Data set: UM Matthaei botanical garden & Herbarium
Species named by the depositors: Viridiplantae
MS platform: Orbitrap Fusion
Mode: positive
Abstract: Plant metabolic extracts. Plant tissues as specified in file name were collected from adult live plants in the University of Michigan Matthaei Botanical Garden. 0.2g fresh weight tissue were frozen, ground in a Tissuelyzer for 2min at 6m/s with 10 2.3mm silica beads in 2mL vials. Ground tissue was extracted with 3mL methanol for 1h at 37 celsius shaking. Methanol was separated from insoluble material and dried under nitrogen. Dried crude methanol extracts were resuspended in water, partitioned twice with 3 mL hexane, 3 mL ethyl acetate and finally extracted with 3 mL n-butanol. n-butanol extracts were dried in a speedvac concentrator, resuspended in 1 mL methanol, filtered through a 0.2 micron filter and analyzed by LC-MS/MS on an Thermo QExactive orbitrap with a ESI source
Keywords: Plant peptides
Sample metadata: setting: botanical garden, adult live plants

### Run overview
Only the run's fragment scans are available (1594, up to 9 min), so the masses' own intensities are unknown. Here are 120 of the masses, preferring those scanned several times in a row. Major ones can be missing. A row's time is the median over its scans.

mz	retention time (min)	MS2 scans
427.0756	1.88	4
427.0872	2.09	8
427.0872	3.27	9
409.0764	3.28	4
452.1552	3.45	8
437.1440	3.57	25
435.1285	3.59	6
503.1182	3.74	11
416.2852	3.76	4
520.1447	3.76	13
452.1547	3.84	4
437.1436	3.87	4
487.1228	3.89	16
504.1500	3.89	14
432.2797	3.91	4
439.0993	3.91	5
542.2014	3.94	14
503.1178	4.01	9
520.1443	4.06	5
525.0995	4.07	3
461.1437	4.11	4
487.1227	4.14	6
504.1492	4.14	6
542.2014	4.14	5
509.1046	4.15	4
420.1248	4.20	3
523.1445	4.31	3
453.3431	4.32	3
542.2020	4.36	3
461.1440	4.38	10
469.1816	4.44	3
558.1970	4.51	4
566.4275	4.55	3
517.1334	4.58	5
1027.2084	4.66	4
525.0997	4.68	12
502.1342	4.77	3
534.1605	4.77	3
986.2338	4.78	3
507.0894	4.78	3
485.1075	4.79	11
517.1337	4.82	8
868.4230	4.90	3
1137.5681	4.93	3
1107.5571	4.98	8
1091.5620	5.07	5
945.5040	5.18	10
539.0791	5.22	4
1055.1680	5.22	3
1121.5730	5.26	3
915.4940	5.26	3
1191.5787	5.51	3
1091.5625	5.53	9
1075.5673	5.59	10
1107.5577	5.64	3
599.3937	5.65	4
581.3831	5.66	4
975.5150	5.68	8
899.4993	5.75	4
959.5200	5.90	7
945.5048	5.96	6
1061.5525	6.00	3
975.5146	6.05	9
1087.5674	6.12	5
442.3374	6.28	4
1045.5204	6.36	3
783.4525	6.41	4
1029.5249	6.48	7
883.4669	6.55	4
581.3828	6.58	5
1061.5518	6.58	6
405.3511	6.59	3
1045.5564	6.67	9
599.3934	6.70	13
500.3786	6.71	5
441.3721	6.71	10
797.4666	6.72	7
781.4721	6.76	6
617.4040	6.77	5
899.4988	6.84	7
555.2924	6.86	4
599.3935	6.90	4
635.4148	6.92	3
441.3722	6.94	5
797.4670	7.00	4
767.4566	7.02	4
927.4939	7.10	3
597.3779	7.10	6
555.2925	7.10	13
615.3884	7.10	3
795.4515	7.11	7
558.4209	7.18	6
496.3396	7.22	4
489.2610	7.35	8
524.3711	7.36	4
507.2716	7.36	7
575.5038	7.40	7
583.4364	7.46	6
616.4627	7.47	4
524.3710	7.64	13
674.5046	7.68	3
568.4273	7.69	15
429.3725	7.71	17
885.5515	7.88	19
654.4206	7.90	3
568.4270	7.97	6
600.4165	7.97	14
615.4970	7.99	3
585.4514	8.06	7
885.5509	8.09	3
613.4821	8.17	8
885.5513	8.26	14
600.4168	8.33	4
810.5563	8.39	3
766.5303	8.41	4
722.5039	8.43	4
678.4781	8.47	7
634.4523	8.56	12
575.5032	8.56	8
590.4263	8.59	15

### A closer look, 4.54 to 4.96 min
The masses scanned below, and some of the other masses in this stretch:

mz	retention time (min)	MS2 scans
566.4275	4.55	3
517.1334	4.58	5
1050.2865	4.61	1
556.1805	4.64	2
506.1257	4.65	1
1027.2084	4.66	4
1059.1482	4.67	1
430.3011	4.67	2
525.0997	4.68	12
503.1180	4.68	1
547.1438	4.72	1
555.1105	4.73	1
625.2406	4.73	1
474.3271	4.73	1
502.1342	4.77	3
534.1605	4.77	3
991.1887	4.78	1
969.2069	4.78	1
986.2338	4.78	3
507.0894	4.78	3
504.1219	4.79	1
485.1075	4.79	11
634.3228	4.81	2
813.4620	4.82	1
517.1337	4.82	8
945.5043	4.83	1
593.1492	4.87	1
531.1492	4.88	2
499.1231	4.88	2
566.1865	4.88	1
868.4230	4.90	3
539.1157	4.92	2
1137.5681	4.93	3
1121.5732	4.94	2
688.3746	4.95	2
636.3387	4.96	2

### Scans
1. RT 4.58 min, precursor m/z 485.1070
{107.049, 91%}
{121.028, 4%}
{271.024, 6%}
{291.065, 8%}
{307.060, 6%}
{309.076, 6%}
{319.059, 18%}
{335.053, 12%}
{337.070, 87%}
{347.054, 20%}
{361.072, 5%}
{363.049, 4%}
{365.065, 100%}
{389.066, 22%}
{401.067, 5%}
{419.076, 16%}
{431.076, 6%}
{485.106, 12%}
Composition C24H21O11+; not identified further. Estimated probability 0.98.
Peaks:
  485.106: C24H21O11+ precursor
  431.076: C24H15O8+
  419.076: C23H15O8+
  401.067: C23H13O7+
  389.066: C22H13O7+
  365.065: C20H13O7+
  363.049: C20H11O7+
  361.072: C21H13O6+
  347.054: C20H11O6+
  337.070: C19H13O6+
  319.059: C19H11O5+
  309.076: C18H13O5+
  307.060: C18H11O5+
  291.065: C18H11O4+
  121.028: C7H5O2+
  107.049: C7H7O+

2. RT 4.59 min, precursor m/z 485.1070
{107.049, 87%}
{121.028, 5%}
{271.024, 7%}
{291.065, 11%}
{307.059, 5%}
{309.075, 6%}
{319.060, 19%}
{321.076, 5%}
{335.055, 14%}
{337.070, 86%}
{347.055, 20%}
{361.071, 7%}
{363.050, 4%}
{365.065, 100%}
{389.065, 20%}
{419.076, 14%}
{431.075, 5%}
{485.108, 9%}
Composition C24H21O11+; not identified further. Estimated probability 0.98.
Peaks:
  485.108: C24H21O11+ precursor
  431.075: C24H15O8+
  419.076: C23H15O8+
  389.065: C22H13O7+
  365.065: C20H13O7+
  363.050: C20H11O7+
  361.071: C21H13O6+
  347.055: C20H11O6+
  337.070: C19H13O6+
  335.055: C19H11O6+
  321.076: C19H13O5+
  319.060: C19H11O5+
  309.075: C18H13O5+
  307.059: C18H11O5+
  291.065: C18H11O4+
  121.028: C7H5O2+
  107.049: C7H7O+

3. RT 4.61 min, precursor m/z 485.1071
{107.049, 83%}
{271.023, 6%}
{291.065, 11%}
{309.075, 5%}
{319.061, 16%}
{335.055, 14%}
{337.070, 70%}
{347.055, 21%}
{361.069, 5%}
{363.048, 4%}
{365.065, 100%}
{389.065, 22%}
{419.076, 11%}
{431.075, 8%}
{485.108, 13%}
Composition C24H21O11+; not identified further. Estimated probability 0.98.
Peaks:
  485.108: C24H21O11+ precursor
  431.075: C24H15O8+
  419.076: C23H15O8+
  389.065: C22H13O7+
  365.065: C20H13O7+
  361.069: C21H13O6+
  347.055: C20H11O6+
  337.070: C19H13O6+
  335.055: C19H11O6+
  319.061: C19H11O5+
  309.075: C18H13O5+
  291.065: C18H11O4+
  107.049: C7H7O+

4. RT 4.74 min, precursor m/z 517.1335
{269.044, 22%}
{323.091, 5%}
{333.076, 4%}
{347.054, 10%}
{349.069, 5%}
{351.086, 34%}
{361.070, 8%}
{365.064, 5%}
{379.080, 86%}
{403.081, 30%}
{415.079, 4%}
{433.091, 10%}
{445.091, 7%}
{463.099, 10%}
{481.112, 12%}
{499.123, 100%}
Ion C25H25O12+, likely [M+H]+ of C25H24O12; structure open. Estimated probability 0.95.
Peaks:
  499.123: C25H23O11+
  481.112: C25H21O10+
  445.091: C25H17O8+
  433.091: C24H17O8+
  403.081: C23H15O7+
  379.080: C21H15O7+
  365.064: C20H13O7+
  351.086: C20H15O6+
  333.076: C20H13O5+
  323.091: C19H15O5+
  269.044: C15H9O5+

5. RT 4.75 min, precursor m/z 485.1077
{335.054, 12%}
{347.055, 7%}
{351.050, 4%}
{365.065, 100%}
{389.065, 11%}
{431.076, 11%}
Ion formula probably C24H21O11+. Estimated probability 0.83.
Peaks:
  431.076: C24H15O8+
  389.065: C22H13O7+
  365.065: C20H13O7+
  351.050: C19H11O7+
  347.055: C20H11O6+
  335.054: C19H11O6+

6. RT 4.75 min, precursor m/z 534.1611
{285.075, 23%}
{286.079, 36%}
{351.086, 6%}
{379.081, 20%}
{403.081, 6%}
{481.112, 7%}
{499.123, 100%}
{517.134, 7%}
Comes out with scan 4, and the two masses fit one molecule, C25H24O12, as [M+H]+ there and [M+NH4]+ here. The ion is then C25H28NO12+.
Peaks:
  517.134: C25H25O12+
  499.123: C25H23O11+
  481.112: C25H21O10+
  403.081: C23H15O7+
  351.086: C20H15O6+
  285.075: C16H13O5+

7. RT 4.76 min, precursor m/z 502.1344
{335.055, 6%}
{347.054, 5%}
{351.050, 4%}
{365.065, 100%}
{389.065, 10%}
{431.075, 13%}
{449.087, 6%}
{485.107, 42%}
Ion formula probably C24H24NO11+. Estimated probability 0.51.
Peaks:
  485.107: C24H21O11+
  449.087: C24H17O9+
  431.075: C24H15O8+
  389.065: C22H13O7+
  365.065: C20H13O7+
  351.050: C19H11O7+
  335.055: C19H11O6+

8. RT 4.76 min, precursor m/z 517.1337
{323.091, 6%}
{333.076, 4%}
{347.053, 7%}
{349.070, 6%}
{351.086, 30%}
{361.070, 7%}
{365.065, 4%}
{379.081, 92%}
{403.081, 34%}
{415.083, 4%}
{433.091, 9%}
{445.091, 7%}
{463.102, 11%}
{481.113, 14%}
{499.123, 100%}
Composition C25H25O12+; not identified further. Estimated probability 0.99.
Peaks:
  499.123: C25H23O11+
  481.113: C25H21O10+
  463.102: C25H19O9+
  445.091: C25H17O8+
  433.091: C24H17O8+
  415.083: C24H15O7+
  403.081: C23H15O7+
  379.081: C21H15O7+
  365.065: C20H13O7+
  351.086: C20H15O6+
  349.070: C20H13O6+
  333.076: C20H13O5+
  323.091: C19H15O5+

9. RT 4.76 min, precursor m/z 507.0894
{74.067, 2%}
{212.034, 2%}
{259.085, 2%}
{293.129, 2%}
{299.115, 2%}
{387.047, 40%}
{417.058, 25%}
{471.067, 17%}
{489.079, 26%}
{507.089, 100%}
Ion C24H20NaO11+, likely [M+Na]+ of C24H20O11; structure open. Estimated probability 0.73.
Peaks:
  507.089: C24H20NaO11+ precursor
  489.079: C24H18NaO10+
  417.058: C21H14NaO8+
  387.047: C20H12NaO7+

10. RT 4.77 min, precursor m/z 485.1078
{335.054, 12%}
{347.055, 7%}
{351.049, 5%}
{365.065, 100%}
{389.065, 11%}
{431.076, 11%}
Comes out with scan 9, and together they fit one molecule, C24H20O11, as [M+Na]+ there and [M+H]+ here. The ion is then C24H21O11+.
Peaks:
  431.076: C24H15O8+
  389.065: C22H13O7+
  365.065: C20H13O7+
  351.049: C19H11O7+
  347.055: C20H11O6+
  335.054: C19H11O6+

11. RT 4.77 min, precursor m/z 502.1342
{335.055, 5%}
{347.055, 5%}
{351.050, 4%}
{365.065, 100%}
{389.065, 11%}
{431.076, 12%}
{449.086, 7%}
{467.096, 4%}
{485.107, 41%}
Elutes with scan 9, and the two masses fit one molecule, C24H20O11, as [M+Na]+ there and [M+NH4]+ here. The ion is then C24H24NO11+.
Peaks:
  485.107: C24H21O11+
  467.096: C24H19O10+
  449.086: C24H17O9+
  431.076: C24H15O8+
  389.065: C22H13O7+
  365.065: C20H13O7+
  351.050: C19H11O7+
  335.055: C19H11O6+

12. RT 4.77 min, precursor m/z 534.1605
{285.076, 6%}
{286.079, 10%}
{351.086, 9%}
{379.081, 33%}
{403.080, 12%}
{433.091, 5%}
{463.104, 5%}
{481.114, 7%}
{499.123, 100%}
Elutes with scan 4, and together they fit one molecule, C25H24O12, as [M+H]+ there and [M+NH4]+ here. So this ion is probably C25H28NO12+.
Peaks:
  499.123: C25H23O11+
  481.114: C25H21O10+
  463.104: C25H19O9+
  433.091: C24H17O8+
  403.080: C23H15O7+
  351.086: C20H15O6+
  285.076: C16H13O5+

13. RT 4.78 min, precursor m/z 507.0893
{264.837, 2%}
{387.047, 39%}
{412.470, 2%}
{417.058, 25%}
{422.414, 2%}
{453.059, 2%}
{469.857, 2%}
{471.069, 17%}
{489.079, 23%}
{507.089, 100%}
Ion C24H20NaO11+, likely [M+Na]+ of C24H20O11; structure open. Estimated probability 0.73.
Peaks:
  507.089: C24H20NaO11+ precursor
  489.079: C24H18NaO10+
  417.058: C21H14NaO8+
  387.047: C20H12NaO7+

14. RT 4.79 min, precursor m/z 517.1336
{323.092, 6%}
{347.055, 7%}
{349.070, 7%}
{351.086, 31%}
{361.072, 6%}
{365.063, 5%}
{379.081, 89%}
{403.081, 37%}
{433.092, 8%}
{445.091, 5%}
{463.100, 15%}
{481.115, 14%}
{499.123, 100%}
Ion C25H25O12+, likely [M+H]+ of C25H24O12; structure open. Estimated probability 0.95.
Peaks:
  499.123: C25H23O11+
  445.091: C25H17O8+
  433.092: C24H17O8+
  403.081: C23H15O7+
  379.081: C21H15O7+
  351.086: C20H15O6+
  349.070: C20H13O6+
  323.092: C19H15O5+

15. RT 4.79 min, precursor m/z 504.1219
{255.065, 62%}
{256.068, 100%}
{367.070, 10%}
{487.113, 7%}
Candidate ion formulas, none certain: C26H22N3O6S+ 0.25.

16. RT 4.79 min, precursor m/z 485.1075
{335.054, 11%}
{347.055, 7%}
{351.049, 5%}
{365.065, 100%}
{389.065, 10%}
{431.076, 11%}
Comes out with scan 9, and the two masses fit one molecule, C24H20O11, as [M+Na]+ there and [M+H]+ here. That would make the ion C24H21O11+.
Peaks:
  431.076: C24H15O8+
  389.065: C22H13O7+
  365.065: C20H13O7+
  351.049: C19H11O7+
  347.055: C20H11O6+
  335.054: C19H11O6+

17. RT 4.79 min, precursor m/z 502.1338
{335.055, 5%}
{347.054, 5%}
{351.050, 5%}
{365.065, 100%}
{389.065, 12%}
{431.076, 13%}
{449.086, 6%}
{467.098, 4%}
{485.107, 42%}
Appears at about the same time as scan 9, and the two masses fit one molecule, C24H20O11, as [M+Na]+ there and [M+NH4]+ here. So this ion is probably C24H24NO11+.
Peaks:
  485.107: C24H21O11+
  467.098: C24H19O10+
  449.086: C24H17O9+
  431.076: C24H15O8+
  389.065: C22H13O7+
  365.065: C20H13O7+
  351.050: C19H11O7+
  335.055: C19H11O6+

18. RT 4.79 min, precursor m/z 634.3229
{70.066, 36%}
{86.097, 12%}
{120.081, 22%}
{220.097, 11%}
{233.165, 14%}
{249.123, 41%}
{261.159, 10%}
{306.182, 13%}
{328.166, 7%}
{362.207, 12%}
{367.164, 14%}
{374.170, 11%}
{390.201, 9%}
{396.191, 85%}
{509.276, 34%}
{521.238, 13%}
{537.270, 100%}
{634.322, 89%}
Ion C34H44N5O7+, likely [M+H]+ of C34H43N5O7; structure open. Estimated probability 0.92.
Peaks:
  634.322: C34H44N5O7+ precursor
  537.270: C29H37N4O6+
  521.238: C28H33N4O6+
  509.276: C28H37N4O5+
  396.191: C22H26N3O4+
  390.201: C20H28N3O5+
  374.170: C19H24N3O5+
  362.207: C19H28N3O4+
  328.166: C18H22N3O3+
  306.182: C16H24N3O3+
  261.159: C15H21N2O2+
  249.123: C13H17N2O3+
  233.165: C14H21N2O+
  220.097: C12H14NO3+
  120.081: C8H10N+
  86.097: C5H12N+
  70.066: C4H8N+

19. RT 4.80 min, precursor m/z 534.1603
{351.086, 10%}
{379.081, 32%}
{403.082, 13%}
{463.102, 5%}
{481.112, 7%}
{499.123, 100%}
Comes out with scan 4, and the two masses fit one molecule, C25H24O12, as [M+H]+ there and [M+NH4]+ here. So this ion is probably C25H28NO12+.
Peaks:
  499.123: C25H23O11+
  481.112: C25H21O10+
  463.102: C25H19O9+
  403.082: C23H15O7+
  351.086: C20H15O6+

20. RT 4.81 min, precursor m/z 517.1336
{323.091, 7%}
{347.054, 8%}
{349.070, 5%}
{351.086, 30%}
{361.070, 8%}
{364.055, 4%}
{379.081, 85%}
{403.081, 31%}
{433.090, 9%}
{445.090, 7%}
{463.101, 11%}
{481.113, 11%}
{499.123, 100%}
Ion C25H25O12+, likely [M+H]+ of C25H24O12; structure open. Estimated probability 0.95.
Peaks:
  499.123: C25H23O11+
  481.113: C25H21O10+
  463.101: C25H19O9+
  445.090: C25H17O8+
  433.090: C24H17O8+
  403.081: C23H15O7+
  379.081: C21H15O7+
  351.086: C20H15O6+
  349.070: C20H13O6+
  323.091: C19H15O5+

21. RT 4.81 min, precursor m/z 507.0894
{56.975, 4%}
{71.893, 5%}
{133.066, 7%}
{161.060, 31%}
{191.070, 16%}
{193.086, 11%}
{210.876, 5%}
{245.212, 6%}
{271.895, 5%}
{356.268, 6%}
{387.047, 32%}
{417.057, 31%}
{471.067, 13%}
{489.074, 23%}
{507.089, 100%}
Ion formula probably C24H20NaO11+. A better scan would help confirm this. Estimated probability 0.72.
Peaks:
  507.089: C24H20NaO11+ precursor
  417.057: C21H14NaO8+
  387.047: C20H12NaO7+
  193.086: C11H13O3+
  191.070: C11H11O3+
  161.060: C10H9O2+
  133.066: C9H9O+

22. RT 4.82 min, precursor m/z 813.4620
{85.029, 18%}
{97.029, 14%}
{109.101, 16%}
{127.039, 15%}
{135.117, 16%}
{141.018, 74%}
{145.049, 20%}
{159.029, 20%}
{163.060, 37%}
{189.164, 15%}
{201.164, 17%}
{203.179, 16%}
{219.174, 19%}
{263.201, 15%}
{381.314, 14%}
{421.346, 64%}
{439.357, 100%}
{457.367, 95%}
[M+H]+ of C42H68O15; a weak lead is Kudzusaponin SA1, CC1(C)CC2C3=CCC4C5(C)CCC(OC6OC(C(=O)O)C(O)C(O)C6OC6OC(CO)C(O)C(O)C6O)C(C)(CO)C5CCC4(C)C3(C)CCC2(C)C(O)C1O or something close to it. Estimated probability 0.52.
Peaks:
  457.367: C30H49O3+
  439.357: C30H47O2+
  421.346: C30H45O+
  381.314: C27H41O+
  263.201: C17H27O2+
  219.174: C15H23O+
  163.060: C6H11O5+
  159.029: C6H7O5+
  145.049: C6H9O4+
  141.018: C6H5O4+
  127.039: C6H7O3+
  109.101: C8H13+
  97.029: C5H5O2+
  85.029: C4H5O2+
Structure candidates for C42H68O15 [M+H]+, most likely first:
  Kudzusaponin SA1, CC1(C)CC2C3=CCC4C5(C)CCC(OC6OC(C(=O)O)C(O)C(O)C6OC6OC(CO)C(O)C(O)C6O)C(C)(CO)C5CCC4(C)C3(C)CCC2(C)C(O)C1O: 16%
  other: 84%

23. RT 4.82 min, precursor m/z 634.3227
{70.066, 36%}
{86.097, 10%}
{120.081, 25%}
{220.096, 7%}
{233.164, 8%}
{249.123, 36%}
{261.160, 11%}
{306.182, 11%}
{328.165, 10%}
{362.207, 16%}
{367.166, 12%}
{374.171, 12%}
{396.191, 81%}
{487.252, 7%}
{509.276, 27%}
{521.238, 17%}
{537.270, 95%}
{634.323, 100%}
Ion C34H44N5O7+, likely [M+H]+ of C34H43N5O7; structure open. Estimated probability 0.92.
Peaks:
  634.323: C34H44N5O7+ precursor
  537.270: C29H37N4O6+
  521.238: C28H33N4O6+
  509.276: C28H37N4O5+
  396.191: C22H26N3O4+
  374.171: C19H24N3O5+
  367.166: C21H23N2O4+
  362.207: C19H28N3O4+
  328.165: C18H22N3O3+
  306.182: C16H24N3O3+
  261.160: C15H21N2O2+
  249.123: C13H17N2O3+
  233.164: C14H21N2O+
  220.096: C12H14NO3+
  120.081: C8H10N+
  86.097: C5H12N+
  70.066: C4H8N+

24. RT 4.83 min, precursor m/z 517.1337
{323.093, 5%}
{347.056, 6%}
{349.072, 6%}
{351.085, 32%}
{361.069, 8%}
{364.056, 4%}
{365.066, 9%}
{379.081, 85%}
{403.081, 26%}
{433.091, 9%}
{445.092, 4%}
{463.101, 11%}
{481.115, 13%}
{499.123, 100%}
Ion C25H25O12+, likely [M+H]+ of C25H24O12; structure open. Estimated probability 0.95.
Peaks:
  499.123: C25H23O11+
  463.101: C25H19O9+
  445.092: C25H17O8+
  433.091: C24H17O8+
  403.081: C23H15O7+
  379.081: C21H15O7+
  365.066: C20H13O7+
  351.085: C20H15O6+
  349.072: C20H13O6+

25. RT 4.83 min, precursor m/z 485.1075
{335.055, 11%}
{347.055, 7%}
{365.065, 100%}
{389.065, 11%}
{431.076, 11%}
Appears at about the same time as scan 9, and together they fit one molecule, C24H20O11, as [M+Na]+ there and [M+H]+ here. So this ion is probably C24H21O11+.
Peaks:
  431.076: C24H15O8+
  389.065: C22H13O7+
  365.065: C20H13O7+
  347.055: C20H11O6+
  335.055: C19H11O6+

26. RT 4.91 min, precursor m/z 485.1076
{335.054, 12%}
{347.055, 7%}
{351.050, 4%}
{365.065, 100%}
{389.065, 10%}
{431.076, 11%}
Comes out with scan 9, and the two masses fit one molecule, C24H20O11, as [M+Na]+ there and [M+H]+ here. So this ion is probably C24H21O11+.
Peaks:
  431.076: C24H15O8+
  389.065: C22H13O7+
  365.065: C20H13O7+
  351.050: C19H11O7+
  347.055: C20H11O6+
  335.054: C19H11O6+

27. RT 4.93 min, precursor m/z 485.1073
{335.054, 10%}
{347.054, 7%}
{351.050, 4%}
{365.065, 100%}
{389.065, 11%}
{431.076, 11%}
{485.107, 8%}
Comes out with scan 9, and together they fit one molecule, C24H20O11, as [M+Na]+ there and [M+H]+ here. The ion is then C24H21O11+.
Peaks:
  485.107: C24H21O11+ precursor
  431.076: C24H15O8+
  389.065: C22H13O7+
  365.065: C20H13O7+
  351.050: C19H11O7+
  347.054: C20H11O6+
  335.054: C19H11O6+

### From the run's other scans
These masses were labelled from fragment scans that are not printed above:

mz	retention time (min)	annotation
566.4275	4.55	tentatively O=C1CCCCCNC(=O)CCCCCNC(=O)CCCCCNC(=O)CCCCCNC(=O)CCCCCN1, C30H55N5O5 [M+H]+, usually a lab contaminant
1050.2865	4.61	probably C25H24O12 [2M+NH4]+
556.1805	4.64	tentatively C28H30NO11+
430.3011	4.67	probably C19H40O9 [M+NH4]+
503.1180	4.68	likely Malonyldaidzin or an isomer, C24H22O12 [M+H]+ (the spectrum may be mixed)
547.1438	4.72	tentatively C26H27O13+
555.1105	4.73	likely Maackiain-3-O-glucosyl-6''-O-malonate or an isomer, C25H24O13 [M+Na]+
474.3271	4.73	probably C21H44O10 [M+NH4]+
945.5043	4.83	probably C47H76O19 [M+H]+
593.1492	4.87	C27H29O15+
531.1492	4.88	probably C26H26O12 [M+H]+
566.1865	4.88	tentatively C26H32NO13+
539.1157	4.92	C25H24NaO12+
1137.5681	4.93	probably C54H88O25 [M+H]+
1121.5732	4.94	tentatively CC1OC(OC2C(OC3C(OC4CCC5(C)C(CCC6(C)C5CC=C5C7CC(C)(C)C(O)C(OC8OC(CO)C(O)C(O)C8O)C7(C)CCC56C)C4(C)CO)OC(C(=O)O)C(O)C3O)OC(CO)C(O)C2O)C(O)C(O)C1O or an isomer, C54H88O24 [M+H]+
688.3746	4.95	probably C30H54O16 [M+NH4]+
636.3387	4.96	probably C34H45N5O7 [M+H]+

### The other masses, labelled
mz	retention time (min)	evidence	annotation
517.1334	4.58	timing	probably [M+H]+ of the molecule that gives 1050.2865 (C25H24O12)
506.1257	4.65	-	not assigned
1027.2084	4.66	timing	probably [2M+Na]+ of the molecule that gives 503.1180 (likely Malonyldaidzin or an isomer)
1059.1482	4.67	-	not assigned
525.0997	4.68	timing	probably [M+Na]+ of the molecule that gives 503.1180 (likely Malonyldaidzin or an isomer)
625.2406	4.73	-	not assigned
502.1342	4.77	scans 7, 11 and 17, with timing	probably [M+NH4]+ of the molecule that gives 507.0894 (C24H20O11)
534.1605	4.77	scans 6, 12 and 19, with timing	probably [M+NH4]+ of the molecule that gives 517.1337 (C25H24O12)
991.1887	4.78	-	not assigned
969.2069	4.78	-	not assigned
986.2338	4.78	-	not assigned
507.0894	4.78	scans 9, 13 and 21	probably C24H20O11 [M+Na]+
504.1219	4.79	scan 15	not assigned
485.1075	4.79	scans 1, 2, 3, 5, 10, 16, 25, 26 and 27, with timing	probably [M+H]+ of the molecule that gives 507.0894 (C24H20O11)
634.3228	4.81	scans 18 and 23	probably C34H43N5O7 [M+H]+
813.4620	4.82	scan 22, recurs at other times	tentatively Kudzusaponin SA1 or an isomer, C42H68O15 [M+H]+ (perhaps background, or a peak's tail)
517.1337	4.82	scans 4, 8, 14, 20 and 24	probably C25H24O12 [M+H]+
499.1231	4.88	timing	probably [M+H-H2O]+ of the molecule that gives 517.1337 (C25H24O12)
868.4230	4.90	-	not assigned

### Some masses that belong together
- At 4.61 min, 2 masses probably come from one molecule, C25H24O12: 1050.2865 [2M+NH4]+ and 517.1334 [M+H]+.
- At 4.68 min, 3 masses probably come from one molecule, likely Malonyldaidzin or an isomer (C24H22O12): 503.1180 [M+H]+, 525.0997 [M+Na]+ and 1027.2084 [2M+Na]+.
- At 4.78 min, 3 masses probably come from one molecule, C24H20O11: 507.0894 [M+Na]+, 485.1075 [M+H]+ and 502.1342 [M+NH4]+.
- At 4.82 min, 3 masses probably come from one molecule, C25H24O12: 517.1337 [M+H]+, 534.1605 [M+NH4]+ and 499.1231 [M+H-H2O]+.